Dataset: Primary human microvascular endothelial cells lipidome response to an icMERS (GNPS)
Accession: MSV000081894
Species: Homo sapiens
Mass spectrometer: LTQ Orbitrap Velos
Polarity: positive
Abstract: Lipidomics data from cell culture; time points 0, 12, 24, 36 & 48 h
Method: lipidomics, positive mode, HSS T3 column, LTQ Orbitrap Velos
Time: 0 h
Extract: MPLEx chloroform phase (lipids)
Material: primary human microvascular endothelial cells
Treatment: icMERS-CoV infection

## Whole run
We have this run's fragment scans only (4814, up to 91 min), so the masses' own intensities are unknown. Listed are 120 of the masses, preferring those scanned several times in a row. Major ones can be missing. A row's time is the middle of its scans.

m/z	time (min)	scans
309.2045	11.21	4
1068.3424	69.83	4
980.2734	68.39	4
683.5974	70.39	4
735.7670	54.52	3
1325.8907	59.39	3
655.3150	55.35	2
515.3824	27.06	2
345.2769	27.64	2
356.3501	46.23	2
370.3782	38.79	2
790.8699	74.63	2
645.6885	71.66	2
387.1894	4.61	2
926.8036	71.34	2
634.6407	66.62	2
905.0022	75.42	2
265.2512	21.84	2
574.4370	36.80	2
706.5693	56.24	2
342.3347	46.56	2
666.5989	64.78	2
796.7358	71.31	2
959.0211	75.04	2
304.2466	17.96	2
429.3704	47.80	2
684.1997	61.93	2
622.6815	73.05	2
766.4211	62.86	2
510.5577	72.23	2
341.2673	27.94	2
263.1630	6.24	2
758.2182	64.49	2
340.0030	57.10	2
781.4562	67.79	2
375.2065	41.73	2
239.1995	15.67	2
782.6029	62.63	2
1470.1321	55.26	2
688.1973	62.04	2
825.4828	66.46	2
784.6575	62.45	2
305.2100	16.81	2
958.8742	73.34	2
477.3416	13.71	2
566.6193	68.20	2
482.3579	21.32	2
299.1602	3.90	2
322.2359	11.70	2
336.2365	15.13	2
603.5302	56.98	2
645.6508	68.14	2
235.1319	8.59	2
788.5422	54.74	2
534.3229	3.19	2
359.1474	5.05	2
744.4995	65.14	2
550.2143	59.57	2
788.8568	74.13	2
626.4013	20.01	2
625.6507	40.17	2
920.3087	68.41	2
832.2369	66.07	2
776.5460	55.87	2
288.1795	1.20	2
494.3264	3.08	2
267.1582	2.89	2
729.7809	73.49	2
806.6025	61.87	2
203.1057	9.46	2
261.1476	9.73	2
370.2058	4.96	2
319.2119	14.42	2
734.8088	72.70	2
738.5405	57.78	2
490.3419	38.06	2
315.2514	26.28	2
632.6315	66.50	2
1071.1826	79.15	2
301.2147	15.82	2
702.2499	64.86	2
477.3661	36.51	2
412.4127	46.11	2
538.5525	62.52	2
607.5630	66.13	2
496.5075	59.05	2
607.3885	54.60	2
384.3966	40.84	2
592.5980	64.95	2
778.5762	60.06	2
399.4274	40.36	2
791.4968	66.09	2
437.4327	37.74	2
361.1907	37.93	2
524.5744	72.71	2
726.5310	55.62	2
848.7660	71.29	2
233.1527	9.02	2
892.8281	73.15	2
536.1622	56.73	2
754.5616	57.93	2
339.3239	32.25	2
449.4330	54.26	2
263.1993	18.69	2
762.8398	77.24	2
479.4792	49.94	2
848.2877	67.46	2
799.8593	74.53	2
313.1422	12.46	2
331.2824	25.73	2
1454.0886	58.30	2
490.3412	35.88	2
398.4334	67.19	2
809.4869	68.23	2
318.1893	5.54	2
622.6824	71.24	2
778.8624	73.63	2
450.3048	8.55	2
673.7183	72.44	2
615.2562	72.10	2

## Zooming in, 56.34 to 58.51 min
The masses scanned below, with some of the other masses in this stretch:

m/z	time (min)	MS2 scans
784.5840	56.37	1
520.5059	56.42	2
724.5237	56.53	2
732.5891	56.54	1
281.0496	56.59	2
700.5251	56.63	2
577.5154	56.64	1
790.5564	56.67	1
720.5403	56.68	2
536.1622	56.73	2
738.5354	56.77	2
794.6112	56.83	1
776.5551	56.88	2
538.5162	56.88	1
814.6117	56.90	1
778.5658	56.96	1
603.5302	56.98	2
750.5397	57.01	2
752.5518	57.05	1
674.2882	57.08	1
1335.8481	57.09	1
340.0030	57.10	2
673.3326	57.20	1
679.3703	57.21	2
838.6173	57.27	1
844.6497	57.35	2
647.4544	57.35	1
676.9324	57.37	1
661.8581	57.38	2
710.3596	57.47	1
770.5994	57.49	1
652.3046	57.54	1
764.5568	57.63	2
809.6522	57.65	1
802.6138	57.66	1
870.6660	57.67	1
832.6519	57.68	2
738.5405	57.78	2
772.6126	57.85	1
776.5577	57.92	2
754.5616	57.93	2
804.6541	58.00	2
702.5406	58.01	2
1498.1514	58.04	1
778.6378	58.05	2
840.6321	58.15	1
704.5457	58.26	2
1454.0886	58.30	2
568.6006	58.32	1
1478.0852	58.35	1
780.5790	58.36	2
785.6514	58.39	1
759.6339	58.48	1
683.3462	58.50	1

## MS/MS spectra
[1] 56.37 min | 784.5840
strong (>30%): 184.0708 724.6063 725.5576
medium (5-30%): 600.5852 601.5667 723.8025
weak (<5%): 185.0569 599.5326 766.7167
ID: Best ion formula, uncertain: C44H83NO8P+. A better scan would help confirm this.

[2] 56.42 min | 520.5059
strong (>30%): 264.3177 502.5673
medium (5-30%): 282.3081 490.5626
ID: The ion is C34H66NO2+. A better scan would help confirm this. Some main peaks are unassigned, so the spectrum may be mixed.

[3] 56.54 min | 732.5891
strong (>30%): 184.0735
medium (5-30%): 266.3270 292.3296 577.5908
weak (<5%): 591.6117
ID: Lipid: PC O-33:1 (C41H82NO7P, [M+H]+).
Annotated peaks:
184.0735 = C5H15NO4P+
577.5908 = C39H77O2+ (C2H6NO5P lost)

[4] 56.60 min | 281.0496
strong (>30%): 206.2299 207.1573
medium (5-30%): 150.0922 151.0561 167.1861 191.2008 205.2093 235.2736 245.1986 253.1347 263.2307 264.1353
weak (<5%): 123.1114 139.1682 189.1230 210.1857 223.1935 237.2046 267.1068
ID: Best ion formula, uncertain: C13H14ClN2OS+. A better scan would help confirm this.

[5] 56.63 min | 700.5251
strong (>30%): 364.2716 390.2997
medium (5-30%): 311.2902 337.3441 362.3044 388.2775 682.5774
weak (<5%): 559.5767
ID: Best ion formula, uncertain: C39H75NO7P+. Estimated probability 0.63.
Annotated peaks:
337.3441 = C23H45O+
362.3044 = C23H40NO2+
390.2997 = C24H40NO3+

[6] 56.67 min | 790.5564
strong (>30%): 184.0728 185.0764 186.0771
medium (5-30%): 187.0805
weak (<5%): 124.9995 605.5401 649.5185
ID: Likely formula C42H80NO10P ([M+H]+, ion C42H81NO10P+). A better scan would help confirm this. Estimated probability 0.86.
Annotated peaks:
184.0728 = C5H15NO4P+

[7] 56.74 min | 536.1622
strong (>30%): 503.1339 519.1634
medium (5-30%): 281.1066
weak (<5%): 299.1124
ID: Likely siloxane background ion. A better scan would help confirm this. Estimated probability 0.93.

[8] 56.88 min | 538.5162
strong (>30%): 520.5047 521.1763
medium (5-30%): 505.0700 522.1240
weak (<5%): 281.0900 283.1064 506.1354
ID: Best ion formula, uncertain: C34H68NO3+. Estimated probability 0.74.
Annotated peaks:
520.5047 = C34H66NO2+ (H2O lost)

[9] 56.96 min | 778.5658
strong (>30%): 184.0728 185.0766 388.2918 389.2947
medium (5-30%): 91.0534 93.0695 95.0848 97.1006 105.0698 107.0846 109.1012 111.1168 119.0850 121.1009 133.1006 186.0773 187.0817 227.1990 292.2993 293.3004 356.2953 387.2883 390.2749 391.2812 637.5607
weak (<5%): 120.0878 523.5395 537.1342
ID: Small ions: 133.1006 C10H13+, 121.1009 C9H13+, 119.0850 C9H11+, 111.1168 C8H15+, 109.1012 C8H13+, 107.0846 C8H11+, 105.0698 C8H9+, 97.1006 C7H13+, 95.0848 C7H11+, 93.0695 C7H9+, 91.0534 C7H7+.

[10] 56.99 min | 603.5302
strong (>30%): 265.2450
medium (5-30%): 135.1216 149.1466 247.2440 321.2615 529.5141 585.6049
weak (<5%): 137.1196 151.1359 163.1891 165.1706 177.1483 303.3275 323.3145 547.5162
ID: Best ion formula, uncertain: C39H71O4+.

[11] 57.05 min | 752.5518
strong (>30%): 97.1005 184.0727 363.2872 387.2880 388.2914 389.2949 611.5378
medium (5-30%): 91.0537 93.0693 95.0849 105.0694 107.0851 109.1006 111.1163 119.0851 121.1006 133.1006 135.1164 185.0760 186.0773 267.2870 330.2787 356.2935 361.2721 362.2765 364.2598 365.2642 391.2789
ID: Small ions: 135.1164 C10H15+, 133.1006 C10H13+, 121.1006 C9H13+, 119.0851 C9H11+, 111.1163 C8H15+, 109.1006 C8H13+, 107.0851 C8H11+, 105.0694 C8H9+, 97.1005 C7H13+, 95.0849 C7H11+, 93.0693 C7H9+, 91.0537 C7H7+. Possible markers: 91.0537 (benzyl or tropylium).

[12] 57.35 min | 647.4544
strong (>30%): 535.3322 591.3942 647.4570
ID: Likely formula C42H63O3P ([M+H]+, ion C42H64O3P+). Estimated probability 0.89. Likely class: Benzene and substituted derivatives.
Annotated peaks:
535.3322 = C34H48O3P+ (C8H16 lost)
591.3942 = C38H56O3P+ (C4H8 lost)
647.4570 = C42H64O3P+ (precursor)

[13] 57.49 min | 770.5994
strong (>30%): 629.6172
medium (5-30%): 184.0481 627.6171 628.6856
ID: Best ion formula, uncertain: C44H85NO7P+. A better scan would help confirm this.

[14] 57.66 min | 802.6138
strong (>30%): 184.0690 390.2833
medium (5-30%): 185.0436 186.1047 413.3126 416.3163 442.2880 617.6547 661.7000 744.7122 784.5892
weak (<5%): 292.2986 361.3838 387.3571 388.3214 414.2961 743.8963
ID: Best ion formula, uncertain: C48H84NO8+.

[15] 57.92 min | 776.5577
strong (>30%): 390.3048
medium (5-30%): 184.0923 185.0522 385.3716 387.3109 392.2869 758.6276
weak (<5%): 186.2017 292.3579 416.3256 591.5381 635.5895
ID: Best ion formula, uncertain: C45H79NO7P+. A better scan would help confirm this. Estimated probability 0.76.

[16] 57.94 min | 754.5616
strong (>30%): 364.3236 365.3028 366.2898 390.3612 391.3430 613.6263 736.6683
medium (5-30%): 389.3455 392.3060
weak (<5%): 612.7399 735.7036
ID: Best ion formula, uncertain: C43H79NO7P+. The selected precursor is its M+2 isotope peak. Estimated probability 0.50.

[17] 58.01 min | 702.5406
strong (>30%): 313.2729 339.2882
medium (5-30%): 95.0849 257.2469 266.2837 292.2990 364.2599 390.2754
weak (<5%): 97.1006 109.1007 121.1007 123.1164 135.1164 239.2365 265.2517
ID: The ion is C39H77NO7P+. Estimated probability 0.99. Likely class: Glycerophospholipids.
Annotated peaks:
95.0849 = C7H11+
257.2469 = C16H33O2+
266.2837 = C18H36N+
292.2990 = C20H38N+
313.2729 = C19H37O3+
339.2882 = C21H39O3+
364.2599 = C18H39NO4P+
390.2754 = C20H41NO4P+

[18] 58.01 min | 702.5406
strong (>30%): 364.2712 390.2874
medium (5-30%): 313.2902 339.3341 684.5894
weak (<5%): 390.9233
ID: The ion is C39H77NO7P+. Estimated probability 0.97. Likely class: Glycerophospholipids. A better scan would help confirm this.

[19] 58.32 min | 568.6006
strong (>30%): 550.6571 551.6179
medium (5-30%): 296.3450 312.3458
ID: Best ion formula, uncertain: C37H78NO2+. A better scan would help confirm this.

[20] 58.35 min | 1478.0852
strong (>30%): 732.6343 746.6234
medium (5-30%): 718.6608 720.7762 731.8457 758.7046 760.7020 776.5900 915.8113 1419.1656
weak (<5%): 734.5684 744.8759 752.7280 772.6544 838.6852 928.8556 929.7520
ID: Best ion formula, uncertain: C82H156N2NaO14P2+. Another ion of the same compound would help confirm this. Some main peaks are unassigned, so the spectrum may be mixed.

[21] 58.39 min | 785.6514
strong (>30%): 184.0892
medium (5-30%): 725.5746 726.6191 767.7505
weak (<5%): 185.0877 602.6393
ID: Best ion formula, uncertain: C45H90N2O6P+. A better scan would help confirm this.

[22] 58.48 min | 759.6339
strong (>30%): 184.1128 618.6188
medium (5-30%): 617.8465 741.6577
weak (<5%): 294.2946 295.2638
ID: Best ion formula, uncertain: C43H88N2O6P+.

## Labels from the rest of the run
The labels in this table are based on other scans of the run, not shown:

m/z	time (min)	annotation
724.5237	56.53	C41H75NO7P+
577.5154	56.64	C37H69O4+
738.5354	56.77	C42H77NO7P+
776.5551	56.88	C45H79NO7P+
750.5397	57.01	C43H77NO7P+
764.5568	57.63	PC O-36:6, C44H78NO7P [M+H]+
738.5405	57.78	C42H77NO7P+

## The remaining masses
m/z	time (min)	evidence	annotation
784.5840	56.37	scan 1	tentatively C44H83NO8P+
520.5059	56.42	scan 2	probably C34H66NO2+ (the spectrum may be mixed)
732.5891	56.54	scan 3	PC O-33:1, C41H82NO7P [M+H]+
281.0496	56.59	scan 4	tentatively C13H14ClN2OS+
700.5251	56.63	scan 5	tentatively C39H75NO7P+
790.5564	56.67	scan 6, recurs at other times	probably C42H80NO10P [M+H]+ (perhaps background, or a peak's tail)
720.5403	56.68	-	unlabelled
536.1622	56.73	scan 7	probably a siloxane background ion
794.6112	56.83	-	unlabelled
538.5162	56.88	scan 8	tentatively C34H68NO3+
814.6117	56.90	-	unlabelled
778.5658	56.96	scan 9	unlabelled
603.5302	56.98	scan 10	tentatively C39H71O4+
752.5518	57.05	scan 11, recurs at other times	unlabelled (perhaps background, or a peak's tail)
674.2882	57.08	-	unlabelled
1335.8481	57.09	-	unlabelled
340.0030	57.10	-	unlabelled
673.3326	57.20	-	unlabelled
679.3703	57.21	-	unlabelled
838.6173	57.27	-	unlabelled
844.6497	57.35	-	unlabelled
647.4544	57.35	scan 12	probably C42H63O3P [M+H]+
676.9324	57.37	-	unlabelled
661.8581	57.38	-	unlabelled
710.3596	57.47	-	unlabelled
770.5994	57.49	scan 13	tentatively C44H85NO7P+
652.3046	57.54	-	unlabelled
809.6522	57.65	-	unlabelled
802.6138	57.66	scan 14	tentatively C48H84NO8+
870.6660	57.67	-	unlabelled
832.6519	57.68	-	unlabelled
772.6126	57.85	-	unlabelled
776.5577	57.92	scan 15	tentatively C45H79NO7P+
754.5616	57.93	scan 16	perhaps an isotope peak of C43H79NO7P+
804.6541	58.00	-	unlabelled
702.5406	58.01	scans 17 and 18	C39H77NO7P+
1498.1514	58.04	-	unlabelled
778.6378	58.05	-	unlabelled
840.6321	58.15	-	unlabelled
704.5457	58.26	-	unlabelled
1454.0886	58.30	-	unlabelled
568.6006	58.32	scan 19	tentatively C37H78NO2+
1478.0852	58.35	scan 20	tentatively C82H156N2NaO14P2+ (the spectrum may be mixed)
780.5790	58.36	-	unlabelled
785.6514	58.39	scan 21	tentatively C45H90N2O6P+
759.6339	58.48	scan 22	tentatively C43H88N2O6P+
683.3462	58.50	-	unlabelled